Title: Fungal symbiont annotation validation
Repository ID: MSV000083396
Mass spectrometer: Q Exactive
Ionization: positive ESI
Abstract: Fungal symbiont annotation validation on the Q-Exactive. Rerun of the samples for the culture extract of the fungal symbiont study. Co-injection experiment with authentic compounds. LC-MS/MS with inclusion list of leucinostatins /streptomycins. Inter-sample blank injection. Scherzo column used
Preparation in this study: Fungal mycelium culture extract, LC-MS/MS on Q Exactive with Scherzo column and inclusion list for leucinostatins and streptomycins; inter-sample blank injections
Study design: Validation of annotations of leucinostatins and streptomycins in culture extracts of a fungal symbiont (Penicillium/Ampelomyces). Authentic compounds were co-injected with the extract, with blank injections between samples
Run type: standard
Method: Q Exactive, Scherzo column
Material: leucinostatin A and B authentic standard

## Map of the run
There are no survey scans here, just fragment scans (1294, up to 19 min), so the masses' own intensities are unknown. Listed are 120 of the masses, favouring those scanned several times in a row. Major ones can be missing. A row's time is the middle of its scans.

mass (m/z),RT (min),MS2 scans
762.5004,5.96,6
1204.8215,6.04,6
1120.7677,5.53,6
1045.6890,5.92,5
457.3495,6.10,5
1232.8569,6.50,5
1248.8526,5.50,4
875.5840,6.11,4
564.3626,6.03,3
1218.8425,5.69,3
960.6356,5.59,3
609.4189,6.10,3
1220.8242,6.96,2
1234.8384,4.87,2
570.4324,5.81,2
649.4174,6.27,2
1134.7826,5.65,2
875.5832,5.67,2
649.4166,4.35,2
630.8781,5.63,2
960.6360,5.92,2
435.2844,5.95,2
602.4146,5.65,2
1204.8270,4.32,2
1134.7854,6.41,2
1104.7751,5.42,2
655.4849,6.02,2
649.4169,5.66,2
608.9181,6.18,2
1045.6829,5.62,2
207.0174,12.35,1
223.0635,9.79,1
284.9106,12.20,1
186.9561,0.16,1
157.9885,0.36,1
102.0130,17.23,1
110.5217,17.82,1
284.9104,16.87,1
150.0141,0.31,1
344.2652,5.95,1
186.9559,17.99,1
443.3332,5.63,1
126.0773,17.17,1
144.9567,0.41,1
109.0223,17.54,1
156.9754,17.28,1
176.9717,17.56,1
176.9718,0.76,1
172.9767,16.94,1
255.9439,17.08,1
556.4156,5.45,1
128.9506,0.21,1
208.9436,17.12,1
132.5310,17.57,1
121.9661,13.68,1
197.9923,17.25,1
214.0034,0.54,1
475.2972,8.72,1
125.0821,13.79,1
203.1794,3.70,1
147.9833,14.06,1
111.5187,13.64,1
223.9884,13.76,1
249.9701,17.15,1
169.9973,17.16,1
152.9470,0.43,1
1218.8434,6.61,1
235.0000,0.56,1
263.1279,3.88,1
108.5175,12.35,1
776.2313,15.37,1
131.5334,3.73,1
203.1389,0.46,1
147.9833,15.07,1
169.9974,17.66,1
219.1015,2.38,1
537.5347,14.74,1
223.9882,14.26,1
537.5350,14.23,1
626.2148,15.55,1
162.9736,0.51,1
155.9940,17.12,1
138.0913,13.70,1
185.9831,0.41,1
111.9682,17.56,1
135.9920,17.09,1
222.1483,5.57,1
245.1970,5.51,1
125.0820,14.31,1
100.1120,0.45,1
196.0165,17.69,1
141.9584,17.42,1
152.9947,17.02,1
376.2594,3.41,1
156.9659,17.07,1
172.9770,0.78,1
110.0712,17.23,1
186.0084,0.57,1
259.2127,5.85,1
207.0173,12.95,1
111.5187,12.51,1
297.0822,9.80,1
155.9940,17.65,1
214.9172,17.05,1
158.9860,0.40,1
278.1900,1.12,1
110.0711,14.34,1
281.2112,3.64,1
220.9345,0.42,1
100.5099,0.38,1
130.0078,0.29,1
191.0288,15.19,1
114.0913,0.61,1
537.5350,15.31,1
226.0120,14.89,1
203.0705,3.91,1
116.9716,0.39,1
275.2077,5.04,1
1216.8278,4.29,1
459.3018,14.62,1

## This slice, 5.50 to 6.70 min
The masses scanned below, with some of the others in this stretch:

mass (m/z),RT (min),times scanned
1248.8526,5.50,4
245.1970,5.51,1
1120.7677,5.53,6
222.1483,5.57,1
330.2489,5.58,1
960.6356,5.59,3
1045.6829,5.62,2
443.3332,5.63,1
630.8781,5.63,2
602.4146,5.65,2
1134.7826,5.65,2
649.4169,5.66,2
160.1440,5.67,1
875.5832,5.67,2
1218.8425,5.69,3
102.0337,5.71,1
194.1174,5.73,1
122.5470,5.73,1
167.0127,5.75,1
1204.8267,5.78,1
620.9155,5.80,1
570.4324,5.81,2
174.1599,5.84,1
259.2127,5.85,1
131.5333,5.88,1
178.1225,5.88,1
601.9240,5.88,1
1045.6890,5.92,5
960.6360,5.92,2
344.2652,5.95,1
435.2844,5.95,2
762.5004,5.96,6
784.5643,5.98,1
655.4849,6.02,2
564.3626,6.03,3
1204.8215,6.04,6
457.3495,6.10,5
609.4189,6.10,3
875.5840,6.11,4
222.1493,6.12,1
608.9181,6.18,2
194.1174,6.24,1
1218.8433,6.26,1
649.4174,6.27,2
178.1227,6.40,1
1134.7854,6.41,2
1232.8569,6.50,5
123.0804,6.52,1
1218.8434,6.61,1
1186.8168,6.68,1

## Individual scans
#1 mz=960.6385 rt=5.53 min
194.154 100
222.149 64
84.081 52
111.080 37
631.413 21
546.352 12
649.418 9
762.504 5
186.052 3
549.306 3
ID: Unassigned.

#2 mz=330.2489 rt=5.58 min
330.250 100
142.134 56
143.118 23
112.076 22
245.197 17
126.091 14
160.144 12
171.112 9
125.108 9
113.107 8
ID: No annotation.

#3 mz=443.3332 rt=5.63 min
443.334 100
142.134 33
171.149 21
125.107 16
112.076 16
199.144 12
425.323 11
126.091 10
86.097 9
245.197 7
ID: Losses from the precursor: H2O to 425.323.

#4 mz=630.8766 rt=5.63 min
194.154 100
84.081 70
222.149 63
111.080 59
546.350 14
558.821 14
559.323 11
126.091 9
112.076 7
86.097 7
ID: Not annotated.

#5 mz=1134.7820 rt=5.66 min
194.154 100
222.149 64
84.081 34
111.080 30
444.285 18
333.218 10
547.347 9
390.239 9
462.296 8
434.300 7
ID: Tentatively CCC(C)C=CC(=O)N1CC(C)CC1C(=O)NC(CC(C)C)C(=O)NC(C(=O)NC(C)(C)C(=O)NC(CC(C)C)C(=O)NC(CC(C)C)C(=O)NC(C)(C)C(=O)NC(C)(C)C(=O)NCCC(=O)NC(C)CCCON)C(O)C(C)C or a related isomer (C57H103N11O12, [M+H]+).
Peak assignments:
- 84.081 C5H10N+
- 111.080 C7H11O+
- 194.154 C12H20NO+
- 222.149 C13H20NO2+
- 333.218 C19H29N2O3+
- 444.285 C25H38N3O4+
- 462.296 C25H40N3O5+
Chance of each structure for C57H103N11O12 [M+H]+:
- 0.13 CCC(C)C=CC(=O)N1CC(C)CC1C(=O)NC(CC(C)C)C(=O)NC(C(=O)NC(C)(C)C(=O)NC(CC(C)C)C(=O)NC(CC(C)C)C(=O)NC(C)(C)C(=O)NC(C)(C)C(=O)NCCC(=O)NC(C)CCCON)C(O)C(C)C
- 0.13 CCC(C)C=CC(=O)N1CC(C)CC1C(=O)NC(CC(C)C)C(=O)NC(C(=O)NC(C)(C)C(=O)NC(CC(C)C)C(=O)NC(CC(C)C)C(=O)NC(C)(C)C(=O)NC(C)(C)C(=O)NCCC(=O)NC(C)C[N+](C)(C)[O-])C(O)C(C)C
- 0.03 CCC(C)C=CC(=O)N1CC(C)CC1C(=O)NC(CC(C)C)C(=O)NC(C(=O)NC(C)(C)C(=O)NC(CC(C)C)C(=O)NC(CC(C)C)C(=O)NC(C)(C)C(=O)NC(C)(C)C(=O)NCCC(=O)N(O)C(C)CN(C)C)C(O)C(C)C
- 0.03 CCC(C)C=CC(=O)N1CC(C)CC1C(=O)NC(CC(C)CO)C(=O)NC(C(=O)NC(C)(C)C(=O)NC(CC(C)C)C(=O)NC(CC(C)C)C(=O)NC(C)(C)C(=O)NC(C)(C)C(=O)NCCC(=O)NC(C)CN(C)C)C(O)C(C)C (in silico)
- 0.68 not listed

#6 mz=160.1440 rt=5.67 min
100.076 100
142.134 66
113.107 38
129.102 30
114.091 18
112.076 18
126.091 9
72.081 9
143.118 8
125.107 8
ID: Likely formula C7H17N3O ([M+H]+, ion C7H18N3O+).
Peak assignments:
- 72.081 C4H10N+ (loss of C3H8N2O)
- 100.076 C5H10NO+ (loss of C2H8N2)
- 113.107 C6H13N2+ (loss of CH5NO)
- 114.091 C6H12NO+ (loss of CH6N2)
- 125.107 C7H13N2+ (loss of H2O + NH3)
- 129.102 C6H13N2O+ (loss of CH5N)
- 142.134 C7H16N3+ (loss of H2O)
- 143.118 C7H15N2O+ (loss of NH3)

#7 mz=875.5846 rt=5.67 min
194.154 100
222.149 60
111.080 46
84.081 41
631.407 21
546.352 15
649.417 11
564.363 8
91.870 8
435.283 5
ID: Not annotated.

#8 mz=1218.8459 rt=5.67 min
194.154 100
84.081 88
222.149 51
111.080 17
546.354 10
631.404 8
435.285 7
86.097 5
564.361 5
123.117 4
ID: Level 2: Leucinostatin A | C62H111N11O13 | [M+H]+ | CCC(=O)CC(O)CC(C)CC(NC(=O)C1CC(C)CN1C(=O)C=CC(C)CC)C(=O)NC(C(=O)NC(C)(C)C(=O)NC(CC(C)C)C(=O)NC(CC(C)C)C(=O)NC(C)(C)C(=O)NC(C)(C)C(=O)NCCC(=O)NC(C)CN(C)C)C(O)C(C)C Regioisomers cannot be ruled out by MS2.
Peak assignments:
- 84.081 C5H10N+
- 86.097 C5H12N+
- 111.080 C7H11O+
- 123.117 C9H15+
- 194.154 C12H20NO+
- 222.149 C13H20NO2+
- 435.285 C24H39N2O5+

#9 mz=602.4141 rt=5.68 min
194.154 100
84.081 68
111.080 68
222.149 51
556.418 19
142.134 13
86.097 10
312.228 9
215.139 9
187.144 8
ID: No confident match or formula.

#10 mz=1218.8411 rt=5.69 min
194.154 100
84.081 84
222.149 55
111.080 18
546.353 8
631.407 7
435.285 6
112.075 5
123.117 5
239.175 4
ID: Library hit: Leucinostatin A; C62H111N11O13; [M+H]+; CCC(=O)CC(O)CC(C)CC(NC(=O)C1CC(C)CN1C(=O)C=CC(C)CC)C(=O)NC(C(=O)NC(C)(C)C(=O)NC(CC(C)C)C(=O)NC(CC(C)C)C(=O)NC(C)(C)C(=O)NC(C)(C)C(=O)NCCC(=O)NC(C)CN(C)C)C(O)C(C)C. Regioisomers cannot be ruled out by MS2.
Peak assignments:
- 84.081 C5H10N+
- 111.080 C7H11O+
- 112.075 C6H10NO+
- 123.117 C9H15+
- 194.154 C12H20NO+
- 222.149 C13H20NO2+
- 239.175 C13H23N2O2+
- 435.285 C24H39N2O5+

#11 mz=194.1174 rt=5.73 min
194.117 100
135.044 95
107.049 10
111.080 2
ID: Composition C11H16NO2+; not identified further.
Peak assignments:
- 107.049 C7H7O+ (loss of C4H9NO)
- 135.044 C8H7O2+ (loss of C3H9N)
- 194.117 precursor

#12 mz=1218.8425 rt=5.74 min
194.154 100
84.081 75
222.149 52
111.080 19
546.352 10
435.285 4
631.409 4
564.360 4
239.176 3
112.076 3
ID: [M+H]+ of Leucinostatin A (C62H111N11O13); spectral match. CCC(=O)CC(O)CC(C)CC(NC(=O)C1CC(C)CN1C(=O)C=CC(C)CC)C(=O)NC(C(=O)NC(C)(C)C(=O)NC(CC(C)C)C(=O)NC(CC(C)C)C(=O)NC(C)(C)C(=O)NC(C)(C)C(=O)NCCC(=O)NC(C)CN(C)C)C(O)C(C)C Stereochemistry is not determined.
Peak assignments:
- 84.081 C5H10N+
- 111.080 C7H11O+
- 112.076 C6H10NO+
- 194.154 C12H20NO+
- 222.149 C13H20NO2+
- 239.176 C13H23N2O2+
- 435.285 C24H39N2O5+

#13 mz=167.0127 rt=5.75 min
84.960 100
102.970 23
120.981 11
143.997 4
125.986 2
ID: Likely inorganic or metal-containing ion.

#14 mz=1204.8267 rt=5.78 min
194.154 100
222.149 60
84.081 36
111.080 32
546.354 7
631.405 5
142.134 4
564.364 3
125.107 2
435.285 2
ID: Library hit: Leucinostatin B; C61H109N11O13; [M+H]+; CCC(=O)CC(O)CC(C)CC(NC(=O)C1CC(C)CN1C(=O)C=CC(C)CC)C(=O)NC(C(=O)NC(C)(C)C(=O)NC(CC(C)C)C(=O)NC(CC(C)C)C(=O)NC(C)(C)C(=O)NC(C)(C)C(=O)NCCC(=O)NC(C)CNC)C(O)C(C)C. Stereochemistry is not determined.
Peak assignments:
- 84.081 C5H10N+
- 111.080 C7H11O+
- 125.107 C7H13N2+
- 142.134 C7H16N3+
- 194.154 C12H20NO+
- 222.149 C13H20NO2+
- 435.285 C24H39N2O5+

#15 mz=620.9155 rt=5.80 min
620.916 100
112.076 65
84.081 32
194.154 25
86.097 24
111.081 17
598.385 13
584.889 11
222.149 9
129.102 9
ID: Unassigned.

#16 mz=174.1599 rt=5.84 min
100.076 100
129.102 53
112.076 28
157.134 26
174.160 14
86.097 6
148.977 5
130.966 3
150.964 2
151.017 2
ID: Composition C8H20N3O+; not identified further.
Peak assignments:
- 86.097 C5H12N+ (loss of C3H8N2O)
- 100.076 C5H10NO+ (loss of C3H10N2)
- 129.102 C6H13N2O+ (loss of C2H7N)
- 157.134 C8H17N2O+ (loss of NH3)
- 174.160 precursor

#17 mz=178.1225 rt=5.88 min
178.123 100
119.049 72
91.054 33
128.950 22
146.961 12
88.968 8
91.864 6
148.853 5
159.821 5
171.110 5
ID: Composition C11H16NO+; not identified further.
Peak assignments:
- 91.054 C7H7+ (loss of C4H9NO)
- 119.049 C8H7O+ (loss of C3H9N)
- 178.123 precursor

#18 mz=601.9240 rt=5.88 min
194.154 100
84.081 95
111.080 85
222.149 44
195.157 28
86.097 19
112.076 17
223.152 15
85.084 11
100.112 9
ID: Unassigned.

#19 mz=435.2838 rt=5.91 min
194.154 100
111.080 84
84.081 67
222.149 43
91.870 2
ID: Best ion formula, uncertain: C24H39N2O5+.
Peak assignments:
- 84.081 C5H10N+
- 111.080 C7H11O+
- 194.154 C12H20NO+
- 222.149 C13H20NO2+

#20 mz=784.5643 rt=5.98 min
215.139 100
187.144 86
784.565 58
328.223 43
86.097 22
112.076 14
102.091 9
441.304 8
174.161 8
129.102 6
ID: Best ion formula, uncertain: C38H74N9O8+.
Peak assignments:
- 86.097 C5H12N+
- 102.091 C5H12NO+
- 112.076 C6H10NO+
- 129.102 C6H13N2O+
- 174.161 C8H20N3O+
- 187.144 C9H19N2O2+
- 215.139 C10H19N2O3+
- 328.223 C16H30N3O4+
- 784.565 precursor

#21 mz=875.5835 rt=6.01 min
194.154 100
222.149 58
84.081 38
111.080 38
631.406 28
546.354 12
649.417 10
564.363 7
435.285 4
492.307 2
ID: Unknown.

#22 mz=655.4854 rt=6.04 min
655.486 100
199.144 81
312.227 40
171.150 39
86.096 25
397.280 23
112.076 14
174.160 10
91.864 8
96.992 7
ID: No annotation.

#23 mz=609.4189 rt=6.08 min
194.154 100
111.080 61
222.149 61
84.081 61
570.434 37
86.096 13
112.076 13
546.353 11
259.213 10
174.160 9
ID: No confident match or formula.

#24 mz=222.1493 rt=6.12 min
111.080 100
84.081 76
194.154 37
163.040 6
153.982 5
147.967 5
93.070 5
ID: Best ion formula, uncertain: C13H20NO2+. Possibly formed in the source.
Peak assignments:
- 84.081 C5H10N+
- 93.070 C7H9+
- 111.080 C7H11O+
- 194.154 C12H20NO+ (loss of CO)

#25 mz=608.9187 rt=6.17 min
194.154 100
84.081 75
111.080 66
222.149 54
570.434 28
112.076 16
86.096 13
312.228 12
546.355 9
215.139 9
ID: Not annotated.

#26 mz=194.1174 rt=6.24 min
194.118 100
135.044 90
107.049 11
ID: Composition C11H16NO2+; not identified further.
Peak assignments:
- 107.049 C7H7O+ (loss of C4H9NO)
- 135.044 C8H7O2+ (loss of C3H9N)
- 194.118 precursor

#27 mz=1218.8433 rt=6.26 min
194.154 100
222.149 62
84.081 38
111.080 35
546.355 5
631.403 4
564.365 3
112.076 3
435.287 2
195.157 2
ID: C62H111N11O13, seen as [M+H]+. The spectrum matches Leucinostatin A, CCC(=O)CC(O)CC(C)CC(NC(=O)C1CC(C)CN1C(=O)C=CC(C)CC)C(=O)NC(C(=O)NC(C)(C)C(=O)NC(CC(C)C)C(=O)NC(CC(C)C)C(=O)NC(C)(C)C(=O)NC(C)(C)C(=O)NCCC(=O)NC(C)CN(C)C)C(O)C(C)C (MSI level 2). Isomers are not excluded.
Peak assignments:
- 84.081 C5H10N+
- 111.080 C7H11O+
- 112.076 C6H10NO+
- 194.154 C12H20NO+
- 222.149 C13H20NO2+
- 435.287 C25H35N6O+

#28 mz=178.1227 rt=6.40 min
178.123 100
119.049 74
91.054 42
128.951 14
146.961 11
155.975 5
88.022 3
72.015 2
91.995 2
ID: Composition C11H16NO+; not identified further.
Peak assignments:
- 91.054 C7H7+ (loss of C4H9NO)
- 119.049 C8H7O+ (loss of C3H9N)
- 178.123 precursor

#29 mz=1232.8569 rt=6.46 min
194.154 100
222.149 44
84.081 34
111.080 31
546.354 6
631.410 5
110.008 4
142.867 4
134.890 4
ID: Composition C63H114N11O13+; not identified further.
Peak assignments:
- 84.081 C5H10N+
- 110.008 CH4NO5+
- 111.080 C7H11O+
- 194.154 C12H20NO+
- 222.149 C13H20NO2+

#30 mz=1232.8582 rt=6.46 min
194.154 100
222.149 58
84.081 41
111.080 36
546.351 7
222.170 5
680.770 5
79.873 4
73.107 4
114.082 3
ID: Likely formula C63H113N11O13 ([M+H]+, ion C63H114N11O13+). Class: Peptidomimetics.
Peak assignments:
- 84.081 C5H10N+
- 111.080 C7H11O+
- 194.154 C12H20NO+
- 222.149 C13H20NO2+
- 222.170 C10H24NO4+
Chance of each structure for C63H113N11O13 [M+H]+:
- 0.16 CCC(=O)CC(O)CC(C)CC(NC(=O)C1CC(C)CN1C(=O)C=CC(C)CC)C(=O)NC(C(=O)NC(C)(C)C(=O)NC(CC(C)C)C(=O)NC(CC(C)C)C(=O)NC(C)(C)C(=O)NC(C)(C)C(=O)NCCC(=O)NC(C)CN(C)CC)C(O)C(C)C (in silico)
- 0.84 not listed

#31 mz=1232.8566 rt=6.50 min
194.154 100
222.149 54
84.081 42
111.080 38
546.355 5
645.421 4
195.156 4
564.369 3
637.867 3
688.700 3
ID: Likely formula C63H113N11O13 ([M+H]+, ion C63H114N11O13+). Class: Peptidomimetics.
Peak assignments:
- 84.081 C5H10N+
- 111.080 C7H11O+
- 194.154 C12H20NO+
- 222.149 C13H20NO2+
Chance of each structure for C63H113N11O13 [M+H]+:
- 0.16 CCC(=O)CC(O)CC(C)CC(NC(=O)C1CC(C)CN1C(=O)C=CC(C)CC)C(=O)NC(C(=O)NC(C)(C)C(=O)NC(CC(C)C)C(=O)NC(CC(C)C)C(=O)NC(C)(C)C(=O)NC(C)(C)C(=O)NCCC(=O)NC(C)CN(C)CC)C(O)C(C)C (in silico)
- 0.84 not listed

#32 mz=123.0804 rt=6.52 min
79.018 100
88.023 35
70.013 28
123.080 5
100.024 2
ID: Likely formula C8H10O ([M+H]+, ion C8H11O+).
Peak assignments:
- 79.018 C5H3O+ (loss of C3H8)
- 123.080 precursor
Chance of each structure for C8H10O [M+H]+:
- 0.26 4-Methylbenzyl alcohol, Cc1ccc(CO)cc1
- 0.74 not listed

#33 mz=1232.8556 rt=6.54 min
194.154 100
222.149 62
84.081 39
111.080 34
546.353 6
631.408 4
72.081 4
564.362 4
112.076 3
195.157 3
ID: Composition C63H114N11O13+; not identified further.
Peak assignments:
- 84.081 C5H10N+
- 111.080 C7H11O+
- 194.154 C12H20NO+
- 222.149 C13H20NO2+

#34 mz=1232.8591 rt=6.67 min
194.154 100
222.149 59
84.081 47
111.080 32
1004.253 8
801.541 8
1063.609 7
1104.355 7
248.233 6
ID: Likely formula C63H113N11O13 ([M+H]+, ion C63H114N11O13+).
Peak assignments:
- 84.081 C5H10N+
- 111.080 C7H11O+
- 194.154 C12H20NO+
- 222.149 C13H20NO2+
- 248.233 C12H30N3O2+
- 801.541 C33H73N10O12+
Chance of each structure for C63H113N11O13 [M+H]+:
- 0.16 CCC(=O)CC(O)CC(C)CC(NC(=O)C1CC(C)CN1C(=O)C=CC(C)CC)C(=O)NC(C(=O)NC(C)(C)C(=O)NC(CC(C)C)C(=O)NC(CC(C)C)C(=O)NC(C)(C)C(=O)NC(C)(C)C(=O)NCCC(=O)NC(C)CN(C)CC)C(O)C(C)C (in silico)
- 0.84 not listed

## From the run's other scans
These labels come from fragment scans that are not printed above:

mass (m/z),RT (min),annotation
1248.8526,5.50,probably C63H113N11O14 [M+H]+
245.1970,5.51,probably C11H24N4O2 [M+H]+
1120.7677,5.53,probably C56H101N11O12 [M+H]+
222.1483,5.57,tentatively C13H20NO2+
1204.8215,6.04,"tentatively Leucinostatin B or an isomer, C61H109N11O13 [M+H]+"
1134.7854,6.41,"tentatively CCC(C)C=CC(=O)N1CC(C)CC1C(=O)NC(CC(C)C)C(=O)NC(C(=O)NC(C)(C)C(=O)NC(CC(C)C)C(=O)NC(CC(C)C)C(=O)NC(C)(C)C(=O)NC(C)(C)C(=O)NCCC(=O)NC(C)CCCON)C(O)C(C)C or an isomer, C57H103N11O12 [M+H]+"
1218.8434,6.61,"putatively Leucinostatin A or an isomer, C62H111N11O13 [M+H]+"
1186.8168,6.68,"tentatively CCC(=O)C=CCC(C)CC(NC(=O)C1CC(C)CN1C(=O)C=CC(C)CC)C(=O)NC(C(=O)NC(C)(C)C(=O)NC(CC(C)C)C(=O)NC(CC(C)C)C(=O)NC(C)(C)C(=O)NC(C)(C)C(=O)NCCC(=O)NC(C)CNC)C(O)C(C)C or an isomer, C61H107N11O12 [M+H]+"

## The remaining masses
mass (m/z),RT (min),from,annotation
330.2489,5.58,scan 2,no label
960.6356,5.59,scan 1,no label
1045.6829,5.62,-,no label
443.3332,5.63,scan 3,no label
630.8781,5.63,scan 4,no label
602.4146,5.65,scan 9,no label
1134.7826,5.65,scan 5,"tentatively CCC(C)C=CC(=O)N1CC(C)CC1C(=O)NC(CC(C)C)C(=O)NC(C(=O)NC(C)(C)C(=O)NC(CC(C)C)C(=O)NC(CC(C)C)C(=O)NC(C)(C)C(=O)NC(C)(C)C(=O)NCCC(=O)NC(C)CCCON)C(O)C(C)C or an isomer, C57H103N11O12 [M+H]+"
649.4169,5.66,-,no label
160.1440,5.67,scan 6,probably C7H17N3O [M+H]+
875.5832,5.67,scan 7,no label
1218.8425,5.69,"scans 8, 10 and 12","putatively Leucinostatin A or an isomer, C62H111N11O13 [M+H]+"
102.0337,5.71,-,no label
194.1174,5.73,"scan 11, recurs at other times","C11H16NO2+ (perhaps background, or a peak's tail)"
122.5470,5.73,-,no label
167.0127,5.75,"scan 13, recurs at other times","probably an inorganic or metal-containing ion (perhaps background, or a peak's tail)"
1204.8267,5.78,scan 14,"putatively Leucinostatin B or an isomer, C61H109N11O13 [M+H]+"
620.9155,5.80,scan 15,no label
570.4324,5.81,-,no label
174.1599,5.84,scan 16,C8H20N3O+
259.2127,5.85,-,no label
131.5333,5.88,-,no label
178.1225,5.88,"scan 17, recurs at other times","C11H16NO+ (perhaps background, or a peak's tail)"
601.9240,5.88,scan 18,no label
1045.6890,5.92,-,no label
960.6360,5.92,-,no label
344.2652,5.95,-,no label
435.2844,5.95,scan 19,tentatively C24H39N2O5+
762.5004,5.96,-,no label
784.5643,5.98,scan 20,tentatively C38H74N9O8+
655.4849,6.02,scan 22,no label
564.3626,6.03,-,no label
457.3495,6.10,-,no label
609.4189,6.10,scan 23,no label
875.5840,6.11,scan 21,no label
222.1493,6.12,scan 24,tentatively C13H20NO2+
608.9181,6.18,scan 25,no label
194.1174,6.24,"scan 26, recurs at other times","C11H16NO2+ (perhaps background, or a peak's tail)"
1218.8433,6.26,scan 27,"putatively Leucinostatin A or an isomer, C62H111N11O13 [M+H]+"
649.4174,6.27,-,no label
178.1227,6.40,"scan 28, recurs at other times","C11H16NO+ (perhaps background, or a peak's tail)"
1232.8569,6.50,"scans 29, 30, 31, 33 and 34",probably C63H113N11O13 [M+H]+
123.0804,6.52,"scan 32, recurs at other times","probably C8H10O [M+H]+ (perhaps background, or a peak's tail)"